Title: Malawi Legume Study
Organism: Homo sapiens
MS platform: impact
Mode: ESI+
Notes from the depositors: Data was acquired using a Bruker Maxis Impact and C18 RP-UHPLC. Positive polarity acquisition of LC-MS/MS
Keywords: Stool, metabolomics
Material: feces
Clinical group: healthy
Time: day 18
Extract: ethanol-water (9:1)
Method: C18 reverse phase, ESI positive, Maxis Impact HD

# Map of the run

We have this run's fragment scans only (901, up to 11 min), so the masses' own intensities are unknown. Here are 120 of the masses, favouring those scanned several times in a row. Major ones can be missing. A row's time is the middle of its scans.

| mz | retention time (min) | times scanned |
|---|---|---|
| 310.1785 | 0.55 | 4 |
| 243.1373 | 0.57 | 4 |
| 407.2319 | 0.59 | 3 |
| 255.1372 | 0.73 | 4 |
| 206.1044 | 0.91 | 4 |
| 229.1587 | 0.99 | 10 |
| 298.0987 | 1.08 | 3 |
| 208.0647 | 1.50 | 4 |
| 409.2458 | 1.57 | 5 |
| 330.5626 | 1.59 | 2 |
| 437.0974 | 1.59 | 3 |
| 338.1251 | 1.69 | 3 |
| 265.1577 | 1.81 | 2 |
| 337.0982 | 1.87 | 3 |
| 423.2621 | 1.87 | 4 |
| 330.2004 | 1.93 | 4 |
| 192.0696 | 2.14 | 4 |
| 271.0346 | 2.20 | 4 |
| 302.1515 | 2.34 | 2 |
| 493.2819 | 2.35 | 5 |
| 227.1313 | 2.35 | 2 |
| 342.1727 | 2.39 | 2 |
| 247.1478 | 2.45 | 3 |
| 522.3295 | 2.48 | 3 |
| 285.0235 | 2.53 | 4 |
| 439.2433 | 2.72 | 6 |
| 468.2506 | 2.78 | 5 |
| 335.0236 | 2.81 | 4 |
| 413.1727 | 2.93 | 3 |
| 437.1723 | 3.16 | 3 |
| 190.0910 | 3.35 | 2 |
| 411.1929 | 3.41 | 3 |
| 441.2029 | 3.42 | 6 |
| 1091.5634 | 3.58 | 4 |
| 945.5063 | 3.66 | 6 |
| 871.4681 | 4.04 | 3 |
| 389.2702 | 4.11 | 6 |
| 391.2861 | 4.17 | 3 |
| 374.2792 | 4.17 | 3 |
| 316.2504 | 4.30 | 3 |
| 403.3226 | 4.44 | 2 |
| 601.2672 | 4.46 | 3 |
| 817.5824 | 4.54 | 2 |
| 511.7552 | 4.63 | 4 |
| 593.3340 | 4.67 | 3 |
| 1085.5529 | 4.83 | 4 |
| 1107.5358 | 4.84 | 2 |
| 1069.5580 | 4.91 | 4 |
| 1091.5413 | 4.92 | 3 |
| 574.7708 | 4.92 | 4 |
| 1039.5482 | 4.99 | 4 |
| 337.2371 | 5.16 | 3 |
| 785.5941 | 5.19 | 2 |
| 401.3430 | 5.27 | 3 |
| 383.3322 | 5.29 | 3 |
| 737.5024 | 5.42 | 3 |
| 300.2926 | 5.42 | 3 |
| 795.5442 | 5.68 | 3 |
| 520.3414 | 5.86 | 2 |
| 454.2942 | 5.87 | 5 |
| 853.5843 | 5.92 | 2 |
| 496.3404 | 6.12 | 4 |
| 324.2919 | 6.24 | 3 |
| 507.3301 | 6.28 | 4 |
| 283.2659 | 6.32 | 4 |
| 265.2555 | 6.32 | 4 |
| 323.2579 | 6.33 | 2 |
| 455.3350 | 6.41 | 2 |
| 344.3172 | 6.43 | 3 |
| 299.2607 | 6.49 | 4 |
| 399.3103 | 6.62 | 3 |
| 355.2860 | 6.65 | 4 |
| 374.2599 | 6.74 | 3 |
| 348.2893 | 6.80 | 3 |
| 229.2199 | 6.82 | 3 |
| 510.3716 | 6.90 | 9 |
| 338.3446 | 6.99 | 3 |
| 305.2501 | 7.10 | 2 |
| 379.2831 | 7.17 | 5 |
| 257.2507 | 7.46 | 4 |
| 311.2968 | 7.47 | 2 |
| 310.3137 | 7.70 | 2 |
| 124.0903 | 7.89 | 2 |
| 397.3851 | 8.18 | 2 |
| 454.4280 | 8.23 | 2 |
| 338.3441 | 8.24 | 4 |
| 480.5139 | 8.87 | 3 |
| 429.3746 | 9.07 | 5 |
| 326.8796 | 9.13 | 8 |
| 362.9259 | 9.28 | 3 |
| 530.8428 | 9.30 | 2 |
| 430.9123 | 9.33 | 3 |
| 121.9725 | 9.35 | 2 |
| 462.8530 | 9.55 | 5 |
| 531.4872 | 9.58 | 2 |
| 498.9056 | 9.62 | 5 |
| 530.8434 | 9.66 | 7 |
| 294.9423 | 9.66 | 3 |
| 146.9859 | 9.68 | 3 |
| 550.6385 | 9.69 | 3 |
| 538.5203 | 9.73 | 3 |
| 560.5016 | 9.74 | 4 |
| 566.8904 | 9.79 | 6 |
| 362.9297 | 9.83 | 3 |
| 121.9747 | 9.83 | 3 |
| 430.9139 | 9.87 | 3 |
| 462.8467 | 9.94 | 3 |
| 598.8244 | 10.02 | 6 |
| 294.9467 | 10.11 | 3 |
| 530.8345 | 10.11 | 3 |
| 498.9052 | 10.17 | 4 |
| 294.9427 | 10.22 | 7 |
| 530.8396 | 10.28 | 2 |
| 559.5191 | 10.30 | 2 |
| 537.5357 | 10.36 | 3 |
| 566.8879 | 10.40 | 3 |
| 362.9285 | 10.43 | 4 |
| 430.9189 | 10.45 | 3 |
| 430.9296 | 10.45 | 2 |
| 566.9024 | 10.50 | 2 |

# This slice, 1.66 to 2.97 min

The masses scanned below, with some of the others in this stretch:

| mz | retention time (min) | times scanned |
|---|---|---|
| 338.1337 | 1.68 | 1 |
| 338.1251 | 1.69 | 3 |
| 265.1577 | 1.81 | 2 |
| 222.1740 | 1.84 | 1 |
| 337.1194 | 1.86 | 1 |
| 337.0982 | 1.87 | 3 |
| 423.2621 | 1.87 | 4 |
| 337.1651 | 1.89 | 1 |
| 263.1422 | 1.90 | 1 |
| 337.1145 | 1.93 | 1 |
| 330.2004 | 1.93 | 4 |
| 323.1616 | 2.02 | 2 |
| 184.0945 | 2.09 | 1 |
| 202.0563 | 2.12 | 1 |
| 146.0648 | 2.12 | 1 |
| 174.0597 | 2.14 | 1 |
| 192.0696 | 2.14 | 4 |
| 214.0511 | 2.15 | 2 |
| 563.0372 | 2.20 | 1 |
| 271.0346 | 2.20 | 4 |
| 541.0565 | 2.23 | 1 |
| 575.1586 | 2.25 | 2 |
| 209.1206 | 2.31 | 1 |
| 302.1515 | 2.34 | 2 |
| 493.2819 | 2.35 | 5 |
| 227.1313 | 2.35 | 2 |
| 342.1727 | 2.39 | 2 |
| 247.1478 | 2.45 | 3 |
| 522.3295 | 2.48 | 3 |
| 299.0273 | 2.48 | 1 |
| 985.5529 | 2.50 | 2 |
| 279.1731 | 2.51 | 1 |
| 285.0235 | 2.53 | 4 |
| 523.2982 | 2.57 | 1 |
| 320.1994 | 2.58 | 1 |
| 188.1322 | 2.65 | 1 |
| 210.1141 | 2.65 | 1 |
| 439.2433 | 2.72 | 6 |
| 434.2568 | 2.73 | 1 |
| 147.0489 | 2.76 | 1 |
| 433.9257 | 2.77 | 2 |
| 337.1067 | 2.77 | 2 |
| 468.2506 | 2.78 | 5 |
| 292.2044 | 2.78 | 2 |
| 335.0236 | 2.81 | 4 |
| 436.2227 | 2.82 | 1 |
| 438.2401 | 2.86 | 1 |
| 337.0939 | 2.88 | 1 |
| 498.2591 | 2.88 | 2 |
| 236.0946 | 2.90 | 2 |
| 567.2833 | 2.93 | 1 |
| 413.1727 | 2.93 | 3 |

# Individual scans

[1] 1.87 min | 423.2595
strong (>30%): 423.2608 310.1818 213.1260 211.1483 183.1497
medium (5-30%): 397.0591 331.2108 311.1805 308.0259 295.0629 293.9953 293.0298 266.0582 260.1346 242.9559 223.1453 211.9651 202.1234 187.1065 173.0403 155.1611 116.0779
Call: C21H35N4O5+; most likely C21H34N4O5 as [M+H]+. No structure assigned. Estimated probability 0.93. Likely class: Polypeptides. This scan alone may not settle the call.
Peak assignments:
- m/z 183.1497 C10H19N2O+
- m/z 187.1065 C8H15N2O3+
- m/z 202.1234 C13H16NO+
- m/z 211.1483 C16H19+
- m/z 223.1453 C12H19N2O2+
- m/z 310.1818 C20H24NO2+
- m/z 423.2608 C21H35N4O5+ (precursor)
Candidates for C21H34N4O5 [M+H]+, with the chance of each:
- CC(C)CC(N)C(=O)N1CCCC1C(=O)N1CCCC1C(=O)N1CCCC1C(=O)O (in silico) (0.09)
- CCC(C)C(N)C(=O)N1CCCC1C(=O)N1CCCC1C(=O)N1CCCC1C(=O)O (in silico) (0.08)
- not listed (0.83)

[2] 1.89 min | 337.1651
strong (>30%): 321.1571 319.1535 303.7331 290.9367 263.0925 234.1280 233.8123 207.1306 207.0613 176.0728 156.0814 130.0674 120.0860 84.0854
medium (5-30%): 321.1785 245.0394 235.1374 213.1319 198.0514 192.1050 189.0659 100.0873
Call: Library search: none. No formula scored well. Precursor loses H2O to 319.1535. Low-mass fragments fit 156.0814 C11H10N+.

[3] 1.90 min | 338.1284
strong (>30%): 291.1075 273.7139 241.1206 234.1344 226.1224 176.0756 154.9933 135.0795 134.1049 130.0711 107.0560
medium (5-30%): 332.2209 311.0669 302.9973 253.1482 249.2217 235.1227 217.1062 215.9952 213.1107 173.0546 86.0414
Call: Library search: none. No formula scored well. Precursor loses C6H10O5 to 176.0756. Low-mass fragments fit 173.0546 C6H9N2O4+.

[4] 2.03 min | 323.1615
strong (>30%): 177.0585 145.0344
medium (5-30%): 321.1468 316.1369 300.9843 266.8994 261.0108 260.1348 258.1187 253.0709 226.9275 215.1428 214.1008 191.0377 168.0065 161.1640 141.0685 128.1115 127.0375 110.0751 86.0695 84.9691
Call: C16H23N2O5+; most likely C16H22N2O5 as [M+H]+. No structure assigned. This scan alone may not settle the call. Estimated probability 0.83.
Peak assignments:
- m/z 215.1428 C15H19O+

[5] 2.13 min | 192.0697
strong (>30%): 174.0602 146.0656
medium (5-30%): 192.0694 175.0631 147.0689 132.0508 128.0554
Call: Tentative composition C7H14NO3S+. This scan alone may not settle the call.

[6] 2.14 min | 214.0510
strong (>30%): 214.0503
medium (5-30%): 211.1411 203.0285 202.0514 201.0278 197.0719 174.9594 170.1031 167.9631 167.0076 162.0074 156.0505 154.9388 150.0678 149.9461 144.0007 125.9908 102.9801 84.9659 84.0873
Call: Tentative composition C7H13NNaO3S+. This ion alone may not settle the call.

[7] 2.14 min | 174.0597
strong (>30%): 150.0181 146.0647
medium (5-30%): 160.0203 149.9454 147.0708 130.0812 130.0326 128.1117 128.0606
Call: Tentative composition C7H12NO2S+. This scan alone may not settle the call. Estimated probability 0.52.
Peak assignments:
- m/z 130.0326 C5H8NOS+ loss of C2H4O
- m/z 146.0647 C6H12NOS+ loss of CO

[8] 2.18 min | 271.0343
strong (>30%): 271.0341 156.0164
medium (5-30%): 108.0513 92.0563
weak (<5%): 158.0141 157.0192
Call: Ion formula C9H11N4O2S2+; adduct and structure open. This scan alone may not settle the call. Some main peaks are unassigned, so the spectrum may be mixed.

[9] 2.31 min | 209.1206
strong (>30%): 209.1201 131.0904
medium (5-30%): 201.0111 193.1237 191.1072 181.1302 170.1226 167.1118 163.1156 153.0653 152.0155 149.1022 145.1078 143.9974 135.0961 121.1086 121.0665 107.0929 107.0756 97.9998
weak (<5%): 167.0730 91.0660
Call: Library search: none. No formula scored well. Precursor loses C3H6 to 167.0730, CH2O2 to 163.1156.

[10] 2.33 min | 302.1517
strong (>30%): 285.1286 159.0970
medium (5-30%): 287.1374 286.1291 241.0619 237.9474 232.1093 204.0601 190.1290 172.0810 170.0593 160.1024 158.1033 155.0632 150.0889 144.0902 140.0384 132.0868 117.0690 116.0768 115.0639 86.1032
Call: Tentative composition C16H20N3O3+.

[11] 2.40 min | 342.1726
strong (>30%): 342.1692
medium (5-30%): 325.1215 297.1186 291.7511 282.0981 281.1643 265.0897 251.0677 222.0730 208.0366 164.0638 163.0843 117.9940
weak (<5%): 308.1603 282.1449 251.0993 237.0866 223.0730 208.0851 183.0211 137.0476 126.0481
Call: Ion formula C20H24NO4+; adduct and structure open. This scan alone may not settle the call.

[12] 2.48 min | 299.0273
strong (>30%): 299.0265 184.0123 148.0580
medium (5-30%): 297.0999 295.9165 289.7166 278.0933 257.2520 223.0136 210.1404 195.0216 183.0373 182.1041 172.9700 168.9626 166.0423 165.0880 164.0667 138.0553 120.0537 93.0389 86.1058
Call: Tentative composition C10H11N4O3S2+. This scan alone may not settle the call.

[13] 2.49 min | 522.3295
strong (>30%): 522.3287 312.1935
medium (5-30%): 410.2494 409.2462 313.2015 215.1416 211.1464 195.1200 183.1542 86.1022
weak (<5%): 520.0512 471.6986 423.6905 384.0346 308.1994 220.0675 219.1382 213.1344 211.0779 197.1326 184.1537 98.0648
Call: C26H44N5O6+; most likely C26H43N5O6 as [M+H]+. No structure assigned. Estimated probability 0.91. Likely class: Polypeptides. This scan alone may not settle the call.
Peak assignments:
- m/z 197.1326 C15H17+
- m/z 213.1344 C9H17N4O2+
- m/z 219.1382 C14H19O2+
- m/z 220.0675 C5H10N5O5+
- m/z 522.3287 C26H44N5O6+ (precursor)
Candidates for C26H43N5O6 [M+H]+, with the chance of each:
- CCC(C)C(N)C(=O)N1CCCC1C(=O)N1CCCC1C(=O)N1CCCC1C(=O)NC(C(=O)O)C(C)C (in silico) (0.08)
- CC(C)CC(N)C(=O)N1CCCC1C(=O)N1CCCC1C(=O)N1CCCC1C(=O)NC(C(=O)O)C(C)C (in silico) (0.07)
- not listed (0.85)

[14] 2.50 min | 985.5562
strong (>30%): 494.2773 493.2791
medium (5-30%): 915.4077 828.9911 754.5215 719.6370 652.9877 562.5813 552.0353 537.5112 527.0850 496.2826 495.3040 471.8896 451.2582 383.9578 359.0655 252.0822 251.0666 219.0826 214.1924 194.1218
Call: Tentative composition C56H73N8O8+. This ion alone may not settle the call. Estimated probability 0.60.
Peak assignments:
- m/z 214.1924 C11H24N3O+

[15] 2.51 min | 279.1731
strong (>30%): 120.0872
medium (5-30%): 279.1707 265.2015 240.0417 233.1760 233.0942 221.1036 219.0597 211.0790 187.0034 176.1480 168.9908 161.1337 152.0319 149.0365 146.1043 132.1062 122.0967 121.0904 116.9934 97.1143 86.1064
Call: Ion formula C15H23N2O3+; adduct and structure open. This scan alone may not settle the call. Some main peaks are unassigned, so the spectrum may be mixed.

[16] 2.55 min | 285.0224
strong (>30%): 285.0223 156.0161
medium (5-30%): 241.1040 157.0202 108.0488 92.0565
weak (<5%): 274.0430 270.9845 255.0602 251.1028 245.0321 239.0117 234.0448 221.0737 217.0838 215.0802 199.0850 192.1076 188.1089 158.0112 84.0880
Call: Tentative composition C10H10ClN4O2S+. Some main peaks are unassigned, so the spectrum may be mixed.

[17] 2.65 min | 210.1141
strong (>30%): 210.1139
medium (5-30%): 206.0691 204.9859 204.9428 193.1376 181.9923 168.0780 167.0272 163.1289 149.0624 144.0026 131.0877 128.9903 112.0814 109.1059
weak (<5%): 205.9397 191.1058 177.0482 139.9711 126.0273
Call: Tentative composition C11H16NO3+. This scan alone may not settle the call.

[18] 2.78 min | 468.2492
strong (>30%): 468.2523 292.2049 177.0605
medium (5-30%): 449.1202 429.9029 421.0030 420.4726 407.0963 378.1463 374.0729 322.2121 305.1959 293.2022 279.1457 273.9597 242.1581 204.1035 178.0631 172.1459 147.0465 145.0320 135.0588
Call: C26H34N3O5+; most likely C26H33N3O5 as [M+H]+. No structure assigned. This scan alone may not settle the call. Estimated probability 0.76.
Peak assignments:
- m/z 204.1035 C12H14NO2+
- m/z 292.2049 C21H26N+
- m/z 293.2022 C20H25N2+
- m/z 322.2121 C17H28N3O3+
- m/z 468.2523 C26H34N3O5+ (precursor)
Candidates for C26H33N3O5 [M+H]+, with the chance of each:
- COc1cc(C=CC(=O)NCCCCNCCCNC(=O)C=Cc2ccc(O)cc2)ccc1O (0.20)
- COc1cc(C=CC(=O)N(CCCN)CCCCNC(=O)C=Cc2ccc(O)cc2)ccc1O (0.09)
- COc1cc(C=CC(=O)N(CCCCN)CCCNC(=O)C=Cc2ccc(O)cc2)ccc1O (0.06)
- COc1cc(C=CC(=O)NCCCCN(CCCN)C(=O)C=Cc2ccc(O)cc2)ccc1O (0.06)
- COc1cc(C=CC(=O)NCCCCNCCCNC(=O)C=Cc2cccc(O)c2)ccc1O (in silico) (0.03)
- not listed (0.56)

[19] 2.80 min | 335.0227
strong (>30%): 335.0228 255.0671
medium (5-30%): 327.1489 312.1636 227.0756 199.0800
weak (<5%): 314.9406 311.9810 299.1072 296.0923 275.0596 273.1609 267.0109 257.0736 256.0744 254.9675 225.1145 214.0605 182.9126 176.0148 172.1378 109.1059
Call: Tentative composition C15H11O7S+. Estimated probability 0.55.
Peak assignments:
- m/z 255.0671 C15H11O4+ loss of SO3
- m/z 335.0228 C15H11O7S+ (precursor)

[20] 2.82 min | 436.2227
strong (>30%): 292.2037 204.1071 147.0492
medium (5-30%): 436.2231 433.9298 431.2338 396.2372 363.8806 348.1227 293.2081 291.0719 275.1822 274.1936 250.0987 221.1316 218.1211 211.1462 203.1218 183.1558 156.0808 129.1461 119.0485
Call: Ion formula C25H30N3O4+; adduct and structure open. This scan alone may not settle the call. Some main peaks are unassigned, so the spectrum may be mixed.

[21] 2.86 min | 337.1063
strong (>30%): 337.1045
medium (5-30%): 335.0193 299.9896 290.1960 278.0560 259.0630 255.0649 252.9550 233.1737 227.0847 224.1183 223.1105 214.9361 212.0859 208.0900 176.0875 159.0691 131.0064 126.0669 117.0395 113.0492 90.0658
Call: Ion formula C18H18NaO5+; adduct and structure open. This ion alone may not settle the call.

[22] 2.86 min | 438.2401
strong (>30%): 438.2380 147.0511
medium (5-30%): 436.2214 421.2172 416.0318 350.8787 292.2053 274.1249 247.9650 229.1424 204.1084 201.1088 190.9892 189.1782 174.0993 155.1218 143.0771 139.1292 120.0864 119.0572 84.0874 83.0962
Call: Tentative composition C25H32N3O4+. This scan alone may not settle the call.

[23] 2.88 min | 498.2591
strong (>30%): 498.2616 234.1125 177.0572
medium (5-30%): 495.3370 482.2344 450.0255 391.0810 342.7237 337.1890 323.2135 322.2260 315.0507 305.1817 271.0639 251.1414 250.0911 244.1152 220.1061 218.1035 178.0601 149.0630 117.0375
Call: Ion formula C27H36N3O6+; adduct and structure open. This scan alone may not settle the call.

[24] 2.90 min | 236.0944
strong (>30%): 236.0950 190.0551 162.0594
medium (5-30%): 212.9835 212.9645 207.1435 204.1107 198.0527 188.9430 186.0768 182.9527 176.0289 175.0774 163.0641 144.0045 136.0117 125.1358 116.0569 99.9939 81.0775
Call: Tentative composition C9H18NO4S+. Estimated probability 0.51.
Peak assignments:
- m/z 162.0594 C6H12NO2S+ loss of C3H6O2
- m/z 175.0774 C8H15O2S+ loss of CH3NO2
- m/z 186.0768 C8H12NO4+
- m/z 236.0950 C9H18NO4S+ (precursor)
Candidates for C9H17NO4S [M+H]+, with the chance of each:
- ethyl 1-methylsulfonylpiperidine-4-carboxylate, CCOC(=O)C1CCN(S(C)(=O)=O)CC1 (0.34)
- ethyl 1-methylsulfonylpiperidine-3-carboxylate, CCOC(=O)C1CCCN(S(C)(=O)=O)C1 (0.06)
- not listed (0.60)

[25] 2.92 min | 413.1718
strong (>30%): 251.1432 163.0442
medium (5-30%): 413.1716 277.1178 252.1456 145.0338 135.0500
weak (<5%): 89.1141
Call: C22H25N2O6+; most likely C22H24N2O6 as [M+H]+. No structure assigned. Estimated probability 0.83. Likely class: Cinnamic acids and derivatives.
Peak assignments:
- m/z 251.1432 C18H19O+
- m/z 277.1178 C14H17N2O4+
- m/z 413.1716 C22H25N2O6+ (precursor)
Candidates for C22H24N2O6 [M+H]+, with the chance of each:
- Dicaffeoylputrescine, O=C(C=Cc1ccc(O)c(O)c1)NCCCCNC(=O)C=Cc1ccc(O)c(O)c1 (0.45)
- not listed (0.55)

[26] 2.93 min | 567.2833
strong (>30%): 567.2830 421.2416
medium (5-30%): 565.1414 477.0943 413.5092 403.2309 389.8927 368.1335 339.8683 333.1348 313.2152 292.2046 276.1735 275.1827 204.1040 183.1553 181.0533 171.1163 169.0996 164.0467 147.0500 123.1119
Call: Tentative composition C30H39N4O7+. This scan alone may not settle the call. Estimated probability 0.78.
Peak assignments:
- m/z 171.1163 C13H15+
- m/z 276.1735 C20H22N+
- m/z 292.2046 C21H26N+
- m/z 313.2152 C21H29O2+
- m/z 567.2830 C30H39N4O7+ (precursor)

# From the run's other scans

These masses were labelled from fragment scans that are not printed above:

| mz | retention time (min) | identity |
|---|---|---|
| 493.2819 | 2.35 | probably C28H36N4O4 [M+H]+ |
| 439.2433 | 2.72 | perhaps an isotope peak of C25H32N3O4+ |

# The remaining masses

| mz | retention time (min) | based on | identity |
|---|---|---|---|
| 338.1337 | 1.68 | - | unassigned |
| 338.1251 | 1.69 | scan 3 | unassigned |
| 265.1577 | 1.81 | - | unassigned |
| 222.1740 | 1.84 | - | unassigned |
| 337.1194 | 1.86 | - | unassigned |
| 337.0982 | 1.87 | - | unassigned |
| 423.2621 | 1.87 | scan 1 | probably C21H34N4O5 [M+H]+ |
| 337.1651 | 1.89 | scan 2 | unassigned |
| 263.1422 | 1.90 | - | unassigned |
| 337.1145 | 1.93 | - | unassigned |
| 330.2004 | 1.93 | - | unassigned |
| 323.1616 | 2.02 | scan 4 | probably C16H22N2O5 [M+H]+ |
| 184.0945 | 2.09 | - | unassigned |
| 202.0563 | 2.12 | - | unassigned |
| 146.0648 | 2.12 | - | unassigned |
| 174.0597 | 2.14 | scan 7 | tentatively C7H12NO2S+ |
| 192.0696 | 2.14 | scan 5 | tentatively C7H14NO3S+ |
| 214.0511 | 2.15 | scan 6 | tentatively C7H13NNaO3S+ |
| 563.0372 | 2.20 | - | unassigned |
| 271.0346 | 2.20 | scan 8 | probably C9H11N4O2S2+ (the spectrum may be mixed) |
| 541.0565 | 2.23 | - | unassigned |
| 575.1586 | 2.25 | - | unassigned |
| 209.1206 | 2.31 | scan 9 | unassigned |
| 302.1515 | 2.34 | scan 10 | tentatively C16H20N3O3+ |
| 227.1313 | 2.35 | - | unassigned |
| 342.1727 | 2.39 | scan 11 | probably C20H24NO4+ |
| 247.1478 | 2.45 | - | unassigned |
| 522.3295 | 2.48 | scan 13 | probably C26H43N5O6 [M+H]+ |
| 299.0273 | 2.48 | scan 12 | tentatively C10H11N4O3S2+ |
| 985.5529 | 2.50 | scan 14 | tentatively C56H73N8O8+ |
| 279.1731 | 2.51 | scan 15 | probably C15H23N2O3+ (the spectrum may be mixed) |
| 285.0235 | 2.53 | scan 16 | tentatively C10H10ClN4O2S+ (the spectrum may be mixed) |
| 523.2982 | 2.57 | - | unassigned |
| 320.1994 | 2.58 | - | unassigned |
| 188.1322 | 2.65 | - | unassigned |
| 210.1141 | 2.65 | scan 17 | tentatively C11H16NO3+ |
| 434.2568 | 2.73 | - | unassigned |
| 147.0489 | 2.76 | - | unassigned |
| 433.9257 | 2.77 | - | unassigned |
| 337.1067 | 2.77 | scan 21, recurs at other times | probably C18H18NaO5+ (perhaps background, or a peak's tail) |
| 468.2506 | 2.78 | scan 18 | probably C26H33N3O5 [M+H]+ |
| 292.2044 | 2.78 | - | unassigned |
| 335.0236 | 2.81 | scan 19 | tentatively C15H11O7S+ |
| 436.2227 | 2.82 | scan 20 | probably C25H30N3O4+ (the spectrum may be mixed) |
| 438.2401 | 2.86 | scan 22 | tentatively C25H32N3O4+ |
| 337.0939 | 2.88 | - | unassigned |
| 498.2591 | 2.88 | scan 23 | probably C27H36N3O6+ |
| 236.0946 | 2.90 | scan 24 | tentatively C9H18NO4S+ |
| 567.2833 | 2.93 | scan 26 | tentatively C30H39N4O7+ |
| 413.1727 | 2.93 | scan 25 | probably C22H24N2O6 [M+H]+ |